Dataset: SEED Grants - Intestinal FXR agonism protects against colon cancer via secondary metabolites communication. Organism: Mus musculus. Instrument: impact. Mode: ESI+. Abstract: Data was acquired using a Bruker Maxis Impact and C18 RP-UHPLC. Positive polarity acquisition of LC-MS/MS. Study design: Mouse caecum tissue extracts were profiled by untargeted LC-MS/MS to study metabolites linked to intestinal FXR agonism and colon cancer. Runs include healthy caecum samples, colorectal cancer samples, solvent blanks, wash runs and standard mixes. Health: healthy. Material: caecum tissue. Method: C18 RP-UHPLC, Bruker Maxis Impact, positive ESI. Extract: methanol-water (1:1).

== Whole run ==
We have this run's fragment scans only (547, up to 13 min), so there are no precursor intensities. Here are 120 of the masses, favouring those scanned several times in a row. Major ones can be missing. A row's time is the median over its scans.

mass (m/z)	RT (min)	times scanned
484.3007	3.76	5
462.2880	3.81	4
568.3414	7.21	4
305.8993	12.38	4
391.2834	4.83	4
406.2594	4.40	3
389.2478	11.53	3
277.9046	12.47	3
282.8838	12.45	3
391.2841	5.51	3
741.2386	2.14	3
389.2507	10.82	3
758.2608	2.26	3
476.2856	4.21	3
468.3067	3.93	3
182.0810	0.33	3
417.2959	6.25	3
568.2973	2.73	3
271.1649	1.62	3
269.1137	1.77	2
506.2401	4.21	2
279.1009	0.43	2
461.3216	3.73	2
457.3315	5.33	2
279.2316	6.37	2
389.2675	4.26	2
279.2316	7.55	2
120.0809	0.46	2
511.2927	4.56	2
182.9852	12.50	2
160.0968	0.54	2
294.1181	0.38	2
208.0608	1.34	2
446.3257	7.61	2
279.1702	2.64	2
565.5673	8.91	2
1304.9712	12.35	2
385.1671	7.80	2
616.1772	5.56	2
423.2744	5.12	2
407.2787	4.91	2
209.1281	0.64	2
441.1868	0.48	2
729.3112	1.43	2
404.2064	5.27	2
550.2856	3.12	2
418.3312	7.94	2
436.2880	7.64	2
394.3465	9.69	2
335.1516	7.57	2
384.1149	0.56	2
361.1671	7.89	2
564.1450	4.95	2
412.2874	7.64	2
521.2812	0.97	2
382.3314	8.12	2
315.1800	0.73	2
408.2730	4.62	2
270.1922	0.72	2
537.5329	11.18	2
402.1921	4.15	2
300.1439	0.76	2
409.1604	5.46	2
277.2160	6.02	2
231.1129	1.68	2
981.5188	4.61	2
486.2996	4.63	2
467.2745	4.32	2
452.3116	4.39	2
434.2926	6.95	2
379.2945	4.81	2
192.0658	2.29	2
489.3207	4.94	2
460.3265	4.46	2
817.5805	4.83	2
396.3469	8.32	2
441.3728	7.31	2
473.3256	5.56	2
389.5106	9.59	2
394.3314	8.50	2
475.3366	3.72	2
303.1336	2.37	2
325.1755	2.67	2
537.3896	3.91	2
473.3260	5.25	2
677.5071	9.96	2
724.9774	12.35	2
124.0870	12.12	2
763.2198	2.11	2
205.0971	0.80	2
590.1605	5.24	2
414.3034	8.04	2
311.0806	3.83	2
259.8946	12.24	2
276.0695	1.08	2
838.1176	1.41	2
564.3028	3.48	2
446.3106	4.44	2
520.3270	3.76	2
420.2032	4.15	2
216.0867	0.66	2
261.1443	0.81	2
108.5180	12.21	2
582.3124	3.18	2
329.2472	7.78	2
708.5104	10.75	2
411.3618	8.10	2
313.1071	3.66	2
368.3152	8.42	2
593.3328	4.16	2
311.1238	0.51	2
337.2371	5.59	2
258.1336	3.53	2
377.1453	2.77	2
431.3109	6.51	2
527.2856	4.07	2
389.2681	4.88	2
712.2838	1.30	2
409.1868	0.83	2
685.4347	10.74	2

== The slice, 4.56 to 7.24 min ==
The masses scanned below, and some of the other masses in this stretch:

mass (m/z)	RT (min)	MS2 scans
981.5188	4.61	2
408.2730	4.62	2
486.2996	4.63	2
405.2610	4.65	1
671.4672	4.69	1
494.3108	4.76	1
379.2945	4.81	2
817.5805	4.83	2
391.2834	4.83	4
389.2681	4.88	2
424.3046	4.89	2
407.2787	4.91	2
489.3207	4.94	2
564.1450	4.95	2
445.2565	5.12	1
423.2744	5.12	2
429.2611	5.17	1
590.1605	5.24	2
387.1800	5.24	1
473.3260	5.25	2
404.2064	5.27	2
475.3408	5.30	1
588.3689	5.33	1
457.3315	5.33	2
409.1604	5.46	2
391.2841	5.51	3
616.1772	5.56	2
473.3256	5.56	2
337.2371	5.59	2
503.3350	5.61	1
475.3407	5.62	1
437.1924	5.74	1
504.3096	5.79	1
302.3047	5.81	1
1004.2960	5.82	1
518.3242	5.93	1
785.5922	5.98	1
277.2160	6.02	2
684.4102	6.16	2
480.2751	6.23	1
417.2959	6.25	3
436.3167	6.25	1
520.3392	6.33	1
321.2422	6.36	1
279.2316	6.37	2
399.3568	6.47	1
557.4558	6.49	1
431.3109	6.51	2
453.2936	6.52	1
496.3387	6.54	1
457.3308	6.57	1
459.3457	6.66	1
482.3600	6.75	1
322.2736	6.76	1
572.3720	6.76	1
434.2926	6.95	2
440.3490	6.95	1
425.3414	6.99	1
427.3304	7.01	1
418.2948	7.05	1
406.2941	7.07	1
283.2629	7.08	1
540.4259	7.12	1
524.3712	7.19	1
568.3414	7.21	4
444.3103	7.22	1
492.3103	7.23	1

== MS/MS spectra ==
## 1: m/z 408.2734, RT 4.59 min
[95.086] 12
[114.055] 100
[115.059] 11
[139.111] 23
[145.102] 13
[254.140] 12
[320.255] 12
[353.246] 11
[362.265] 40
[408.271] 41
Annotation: Composition C23H38NO5+; not identified further. (p = 0.95).
Annotated peaks: 95.086 = C7H11+; 114.055 = C5H8NO2+; 145.102 = C11H13+; 408.271 = C23H38NO5+ precursor

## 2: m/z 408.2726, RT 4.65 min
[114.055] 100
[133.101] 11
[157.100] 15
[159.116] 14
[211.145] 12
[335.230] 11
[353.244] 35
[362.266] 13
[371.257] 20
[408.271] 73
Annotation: Low-mass fragments fit 133.101 C10H13+, 114.055 C5H8NO2+.

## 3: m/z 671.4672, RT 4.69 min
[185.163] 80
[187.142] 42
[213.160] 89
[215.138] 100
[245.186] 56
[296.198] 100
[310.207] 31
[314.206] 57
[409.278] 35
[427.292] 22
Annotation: Ion formula probably C33H63N6O8+. (p = 0.57).
Annotated peaks: 213.160 = C11H21N2O2+; 245.186 = C12H25N2O3+; 409.278 = C16H37N6O6+; 427.292 = C21H39N4O5+

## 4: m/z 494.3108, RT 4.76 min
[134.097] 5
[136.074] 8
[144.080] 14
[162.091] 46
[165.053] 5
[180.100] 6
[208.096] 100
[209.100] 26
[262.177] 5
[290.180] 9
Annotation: Ion formula probably C27H44NO7+. (p = 0.54).
Annotated peaks: 134.097 = C9H12N+; 144.080 = C10H10N+; 162.091 = C10H12NO+; 208.096 = C11H14NO3+

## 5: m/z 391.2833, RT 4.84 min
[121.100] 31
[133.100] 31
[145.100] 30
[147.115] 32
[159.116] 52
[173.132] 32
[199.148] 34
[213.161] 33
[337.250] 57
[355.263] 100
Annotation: Likely formula C24H38O4 ([M+H]+, ion C24H39O4+). (p = 0.80). Likely class: Steroids and steroid derivatives.
Annotated peaks: 159.116 = C12H15+; 173.132 = C13H17+; 199.148 = C15H19+; 355.263 = C24H35O2+ (2 H2O lost)
Chance of each structure: CC(CCC(=O)O)C1CCC2C3CC(=O)C4CC(O)CCC4(C)C3CCC12C as [M+H]+, p=16%; 3beta,7beta-Dihydroxychol-5-en-24-oic Acid, CC(CCC(=O)O)C1CCC2C3C(O)C=C4CC(O)CCC4(C)C3CCC12C as [M+H]+, p=6%; Muricholic acid, CC(CCC(=O)O)C1CCC2C3C(O)C(O)C4CC(O)CCC4(C)C3CCC12C as [M+H-H2O]+, p=4%; 12alpha-hydroxy-3-oxo-5beta-cholan-24-oate, CC(CCC(=O)O)C1CCC2C3CCC4CC(=O)CCC4(C)C3CC(O)C12C as [M+H]+, p=4%; something else, p=70%

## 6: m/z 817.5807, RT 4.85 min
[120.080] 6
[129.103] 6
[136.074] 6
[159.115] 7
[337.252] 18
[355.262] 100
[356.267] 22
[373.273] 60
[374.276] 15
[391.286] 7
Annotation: Composition C48H81O10+; not identified further. (p = 1.00). Likely class: Steroids and steroid derivatives.
Annotated peaks: 337.252 = C24H33O+; 355.262 = C24H35O2+; 373.273 = C24H37O3+

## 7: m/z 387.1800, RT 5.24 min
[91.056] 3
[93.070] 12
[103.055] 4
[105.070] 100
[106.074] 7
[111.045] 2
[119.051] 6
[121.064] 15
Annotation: [M+H]+ of C22H26O6; best candidate, uncertain: Cc1ccc(C2OC3COC(c4ccc(C)cc4)OC3C(C(O)CO)O2)cc1. (p = 0.51).
Annotated peaks: 93.070 = C7H9+; 103.055 = C8H7+; 105.070 = C8H9+; 121.064 = C8H9O+
Chance of each structure for C22H26O6 [M+H]+: Cc1ccc(C2OC3COC(c4ccc(C)cc4)OC3C(C(O)CO)O2)cc1, p=51%; Cc1ccc(C2OCC(C3OC(c4ccc(C)cc4)OC3C(O)CO)O2)cc1, p=5%; Cc1ccc(C2OCC(C(O)C(O)C3COC(c4ccc(C)cc4)O3)O2)cc1, p=4%; something else, p=40%

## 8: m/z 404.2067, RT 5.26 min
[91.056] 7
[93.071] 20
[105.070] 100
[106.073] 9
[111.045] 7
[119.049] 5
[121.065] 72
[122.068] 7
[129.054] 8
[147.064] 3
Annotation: Appears at about the same time as scan 7, and together they fit one molecule, C22H26O6, as [M+H]+ there and [M+NH4]+ here. So this ion is probably C22H30NO6+.
Annotated peaks: 93.071 = C7H9+; 105.070 = C8H9+; 119.049 = C8H7O+; 121.065 = C8H9O+; 129.054 = C6H9O3+
Chance of each structure for C22H26O6 [M+NH4]+: Cc1ccc(C2OC3COC(c4ccc(C)cc4)OC3C(C(O)CO)O2)cc1, p=47%; Cc1ccc(C2OCC(C(O)C(O)C3COC(c4ccc(C)cc4)O3)O2)cc1, p=9%; Cc1ccccc1C1OC2COC(c3ccccc3C)OC2C(C(O)CO)O1, p=4%; Cc1ccc(C2OCC(C3OC(c4ccc(C)cc4)OC3C(O)CO)O2)cc1, p=3%; something else, p=37%

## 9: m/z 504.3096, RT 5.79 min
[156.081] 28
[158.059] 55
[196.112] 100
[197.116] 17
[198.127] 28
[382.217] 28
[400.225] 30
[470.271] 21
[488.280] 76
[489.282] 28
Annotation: Ion formula probably C32H42NO4+. Another ion of the same compound would help confirm this. (p = 0.81).
Annotated peaks: 156.081 = C11H10N+; 158.059 = C10H8NO+; 196.112 = C14H14N+; 198.127 = C14H16N+; 488.280 = C31H38NO4+ (CH4 lost)

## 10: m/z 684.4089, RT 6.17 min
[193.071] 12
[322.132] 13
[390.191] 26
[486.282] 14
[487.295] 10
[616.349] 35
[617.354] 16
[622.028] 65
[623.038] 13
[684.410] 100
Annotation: Unassigned.

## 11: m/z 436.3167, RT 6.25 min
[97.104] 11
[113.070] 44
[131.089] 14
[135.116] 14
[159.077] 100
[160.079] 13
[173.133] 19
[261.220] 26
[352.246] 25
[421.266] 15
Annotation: Likely the lipid FA 18:3 amide of citrulline (C24H41N3O4, [M+H]+). (p = 0.76).
Annotated peaks: 113.070 = C5H9N2O+; 135.116 = C10H15+; 159.077 = C6H11N2O3+; 173.133 = C13H17+

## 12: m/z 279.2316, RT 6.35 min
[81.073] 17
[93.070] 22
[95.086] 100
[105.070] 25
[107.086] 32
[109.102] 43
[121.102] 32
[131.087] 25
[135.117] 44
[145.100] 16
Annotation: Tentatively the lipid FA 18:3 (C18H30O2, [M+H]+). (p = 0.53).
Annotated peaks: 93.070 = C7H9+; 95.086 = C7H11+; 105.070 = C8H9+; 107.086 = C8H11+; 109.102 = C8H13+; 121.102 = C9H13+; 135.117 = C10H15+

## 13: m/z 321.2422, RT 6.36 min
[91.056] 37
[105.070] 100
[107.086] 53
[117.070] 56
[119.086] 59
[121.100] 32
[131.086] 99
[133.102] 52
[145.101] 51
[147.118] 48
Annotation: Composition C20H33O3+; not identified further. A better scan would help confirm this. (p = 0.98).
Annotated peaks: 105.070 = C8H9+; 107.086 = C8H11+; 117.070 = C9H9+; 119.086 = C9H11+; 121.100 = C9H13+; 131.086 = C10H11+; 133.102 = C10H13+; 145.101 = C11H13+; 147.118 = C11H15+

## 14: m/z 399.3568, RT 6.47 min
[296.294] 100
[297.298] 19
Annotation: [M+H]+ of C23H46N2O3; probably pendecamaine, CCCCCCCCCCCCCCCC(=O)NCCC[N+](C)(C)CC(=O)[O-] or a near isomer. (p = 0.80). Likely class: Carboxylic acids and derivatives.
Annotated peaks: 296.294 = C19H38NO+

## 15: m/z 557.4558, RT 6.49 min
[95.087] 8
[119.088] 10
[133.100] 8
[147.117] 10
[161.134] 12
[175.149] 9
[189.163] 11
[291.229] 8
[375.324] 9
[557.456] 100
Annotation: Ion formula probably C36H61O4+. A better scan would help confirm this.

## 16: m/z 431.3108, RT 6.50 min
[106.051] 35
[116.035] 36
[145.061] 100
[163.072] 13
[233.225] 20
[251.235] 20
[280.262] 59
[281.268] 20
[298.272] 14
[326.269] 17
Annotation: Likely formula C22H42N2O6 ([M+H]+, ion C22H43N2O6+). (p = 0.92). Likely class: Carboxylic acids and derivatives. A better scan would help confirm this.
Annotated peaks: 106.051 = C3H8NO3+; 116.035 = C4H6NO3+; 145.061 = C5H9N2O3+; 163.072 = C5H11N2O4+; 326.269 = C19H36NO3+
Chance of each structure for C22H42N2O6 [M+H]+: N-3-hydroxy-13-methyl-hexadecanoyl glycyl-serine, CC(C)CCCCCCCCCCCC(O)CC(=O)NCC(=O)NC(CO)C(=O)O, p=27%; CCCC(C)CCCCCCCCCC(O)CC(=O)NCC(=O)NC(CO)C(=O)O, p=4%; CCCCCCCCCCCCCCC(O)CC(=O)NCC(=O)NC(CO)C(=O)O (in silico), p=3%; something else, p=66%

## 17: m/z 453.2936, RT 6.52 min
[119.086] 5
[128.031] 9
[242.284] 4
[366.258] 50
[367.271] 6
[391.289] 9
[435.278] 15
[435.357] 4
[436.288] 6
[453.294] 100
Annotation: Appears at about the same time as scan 16, and together they fit one molecule, C22H42N2O6, as [M+H]+ there and [M+Na]+ here. That would make the ion C22H42N2NaO6+.

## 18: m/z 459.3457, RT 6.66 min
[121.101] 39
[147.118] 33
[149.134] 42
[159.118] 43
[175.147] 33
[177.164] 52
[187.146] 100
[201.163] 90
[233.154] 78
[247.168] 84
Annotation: Composition C29H47O4+; not identified further. A better scan would help confirm this.

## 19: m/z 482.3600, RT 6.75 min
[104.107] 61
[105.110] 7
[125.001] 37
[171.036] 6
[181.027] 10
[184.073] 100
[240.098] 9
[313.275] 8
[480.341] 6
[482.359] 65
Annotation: Likely the lipid LPC O-16:0 (C24H52NO6P, [M+H]+). A better scan would help confirm this. (p = 0.85).
Annotated peaks: 104.107 = C5H14NO+; 181.027 = C5H10O5P+; 184.073 = C5H15NO4P+; 313.275 = C19H37O3+; 482.359 = C24H53NO6P+ precursor

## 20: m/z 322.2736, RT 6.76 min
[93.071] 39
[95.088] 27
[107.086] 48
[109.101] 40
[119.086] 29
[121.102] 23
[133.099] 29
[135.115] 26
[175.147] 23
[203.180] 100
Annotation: Composition C20H36NO2+; not identified further.

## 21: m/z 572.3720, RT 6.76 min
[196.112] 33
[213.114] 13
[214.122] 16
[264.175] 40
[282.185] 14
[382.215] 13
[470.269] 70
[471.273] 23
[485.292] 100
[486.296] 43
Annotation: Ion formula probably C30H55NO7P+. A better scan would help confirm this.

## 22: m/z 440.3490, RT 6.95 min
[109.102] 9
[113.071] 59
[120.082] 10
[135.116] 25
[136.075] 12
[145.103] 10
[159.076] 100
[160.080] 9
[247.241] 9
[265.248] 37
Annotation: Likely formula C24H45N3O4 ([M+H]+, ion C24H46N3O4+). (p = 0.72). Likely class: Carboxylic acids and derivatives. A better scan would help confirm this.
Annotated peaks: 113.071 = C5H9N2O+; 120.082 = C8H10N+; 135.116 = C10H15+; 136.075 = C8H10NO+; 159.076 = C6H11N2O3+; 247.241 = C18H31+

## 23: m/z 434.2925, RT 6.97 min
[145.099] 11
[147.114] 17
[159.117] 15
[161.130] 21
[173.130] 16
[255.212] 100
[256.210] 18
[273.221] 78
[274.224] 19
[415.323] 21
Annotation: Composition C22H44NO5S+; not identified further. A better scan would help confirm this.

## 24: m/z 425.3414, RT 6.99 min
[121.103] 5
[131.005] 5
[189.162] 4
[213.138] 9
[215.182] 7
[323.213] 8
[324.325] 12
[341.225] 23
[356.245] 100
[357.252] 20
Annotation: Ion formula probably C29H45O2+. A better scan would help confirm this. Much of the strong signal is not assigned to this ion.

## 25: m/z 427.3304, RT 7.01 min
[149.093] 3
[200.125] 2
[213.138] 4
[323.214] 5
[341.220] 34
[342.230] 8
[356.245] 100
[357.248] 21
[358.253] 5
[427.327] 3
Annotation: Ion formula probably C27H43N2O2+. A better scan would help confirm this. (p = 0.76).
Annotated peaks: 213.138 = C14H17N2+; 356.245 = C22H32N2O2+•

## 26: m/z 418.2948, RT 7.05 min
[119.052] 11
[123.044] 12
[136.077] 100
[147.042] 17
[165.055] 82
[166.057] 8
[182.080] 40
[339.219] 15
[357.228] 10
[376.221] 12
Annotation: Composition C25H40NO4+; not identified further.

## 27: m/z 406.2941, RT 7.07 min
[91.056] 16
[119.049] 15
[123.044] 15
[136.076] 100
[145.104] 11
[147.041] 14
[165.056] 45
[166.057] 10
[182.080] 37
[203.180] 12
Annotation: Likely formula C24H39NO4 ([M+H]+, ion C24H40NO4+). A better scan would help confirm this. (p = 0.73).
Annotated peaks: 119.049 = C8H7O+; 123.044 = C7H7O2+; 136.076 = C8H10NO+; 182.080 = C9H12NO3+; 203.180 = C15H23+

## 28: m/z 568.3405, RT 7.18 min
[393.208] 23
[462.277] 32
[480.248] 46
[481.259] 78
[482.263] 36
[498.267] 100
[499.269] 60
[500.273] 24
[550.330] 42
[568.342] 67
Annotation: Mass differences fit H2O to 550.330.

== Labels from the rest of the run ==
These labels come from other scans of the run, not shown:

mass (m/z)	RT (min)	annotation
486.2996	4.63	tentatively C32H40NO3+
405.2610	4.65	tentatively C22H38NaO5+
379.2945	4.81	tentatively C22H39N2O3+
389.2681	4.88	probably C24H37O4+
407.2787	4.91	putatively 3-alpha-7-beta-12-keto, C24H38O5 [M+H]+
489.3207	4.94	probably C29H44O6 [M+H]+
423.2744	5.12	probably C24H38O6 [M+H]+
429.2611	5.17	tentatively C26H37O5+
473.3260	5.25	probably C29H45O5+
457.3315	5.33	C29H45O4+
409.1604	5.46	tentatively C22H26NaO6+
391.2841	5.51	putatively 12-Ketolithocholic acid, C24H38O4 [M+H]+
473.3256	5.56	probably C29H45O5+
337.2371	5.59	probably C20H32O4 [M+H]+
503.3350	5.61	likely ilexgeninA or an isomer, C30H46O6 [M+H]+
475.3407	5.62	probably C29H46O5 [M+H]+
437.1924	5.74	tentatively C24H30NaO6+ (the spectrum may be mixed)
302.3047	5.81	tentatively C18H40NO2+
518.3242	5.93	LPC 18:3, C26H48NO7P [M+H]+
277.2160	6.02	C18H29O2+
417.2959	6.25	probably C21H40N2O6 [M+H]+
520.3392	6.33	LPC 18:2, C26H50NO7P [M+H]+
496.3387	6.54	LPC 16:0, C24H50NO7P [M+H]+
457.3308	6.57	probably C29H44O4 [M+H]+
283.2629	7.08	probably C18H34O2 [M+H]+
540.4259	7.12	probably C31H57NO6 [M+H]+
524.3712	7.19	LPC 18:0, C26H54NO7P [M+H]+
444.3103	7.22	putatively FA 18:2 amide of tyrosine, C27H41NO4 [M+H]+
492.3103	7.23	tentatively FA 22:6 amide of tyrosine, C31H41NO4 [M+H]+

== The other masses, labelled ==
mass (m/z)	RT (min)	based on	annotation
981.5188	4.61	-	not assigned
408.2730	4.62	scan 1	C23H38NO5+
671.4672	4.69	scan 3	tentatively C33H63N6O8+
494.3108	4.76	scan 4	tentatively C27H44NO7+
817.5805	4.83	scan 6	C48H81O10+
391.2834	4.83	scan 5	probably C24H38O4 [M+H]+
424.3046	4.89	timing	probably [M+NH4]+ of the molecule that gives 407.2787 (putatively 3-alpha-7-beta-12-keto)
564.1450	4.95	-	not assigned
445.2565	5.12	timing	probably [M+Na]+ of the molecule that gives 423.2744 (C24H38O6)
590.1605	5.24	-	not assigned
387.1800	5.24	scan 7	tentatively Cc1ccc(C2OC3COC(c4ccc(C)cc4)OC3C(C(O)CO)O2)cc1, C22H26O6 [M+H]+
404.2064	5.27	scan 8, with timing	probably [M+NH4]+ of the molecule that gives 387.1800 (C22H26O6)
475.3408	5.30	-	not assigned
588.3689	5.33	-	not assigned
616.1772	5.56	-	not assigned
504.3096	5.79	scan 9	tentatively C32H42NO4+
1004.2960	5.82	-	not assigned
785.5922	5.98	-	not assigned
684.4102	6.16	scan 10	not assigned
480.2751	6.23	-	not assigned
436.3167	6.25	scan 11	likely FA 18:3 amide of citrulline, C24H41N3O4 [M+H]+
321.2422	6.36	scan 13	probably C20H33O3+
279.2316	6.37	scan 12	tentatively FA 18:3, C18H30O2 [M+H]+
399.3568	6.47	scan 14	likely pendecamaine or an isomer, C23H46N2O3 [M+H]+, usually a lab contaminant
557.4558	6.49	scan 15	tentatively C36H61O4+
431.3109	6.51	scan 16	probably C22H42N2O6 [M+H]+
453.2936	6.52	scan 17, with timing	probably [M+Na]+ of the molecule that gives 431.3109 (C22H42N2O6)
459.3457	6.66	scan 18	probably C29H47O4+
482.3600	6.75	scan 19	likely LPC O-16:0, C24H52NO6P [M+H]+
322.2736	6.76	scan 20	probably C20H36NO2+
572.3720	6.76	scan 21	tentatively C30H55NO7P+
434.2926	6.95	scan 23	probably C22H44NO5S+
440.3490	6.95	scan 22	probably C24H45N3O4 [M+H]+
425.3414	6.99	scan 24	tentatively C29H45O2+ (the spectrum may be mixed)
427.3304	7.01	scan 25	tentatively C27H43N2O2+
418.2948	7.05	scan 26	probably C25H40NO4+
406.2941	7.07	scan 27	probably C24H39NO4 [M+H]+
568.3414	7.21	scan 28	not assigned

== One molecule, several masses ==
- At 4.91 min, 2 masses probably come from one molecule, putatively 3-alpha-7-beta-12-keto (C24H38O5): 407.2787 [M+H]+ and 424.3046 [M+NH4]+.
- At 5.12 min, 2 masses probably come from one molecule, C24H38O6: 423.2744 [M+H]+ and 445.2565 [M+Na]+.
- At 5.24 min, 2 masses probably come from one molecule, tentatively Cc1ccc(C2OC3COC(c4ccc(C)cc4)OC3C(C(O)CO)O2)cc1 (C22H26O6): 387.1800 [M+H]+ and 404.2064 [M+NH4]+.
- At 6.51 min, 2 masses probably come from one molecule, C22H42N2O6: 431.3109 [M+H]+ and 453.2936 [M+Na]+.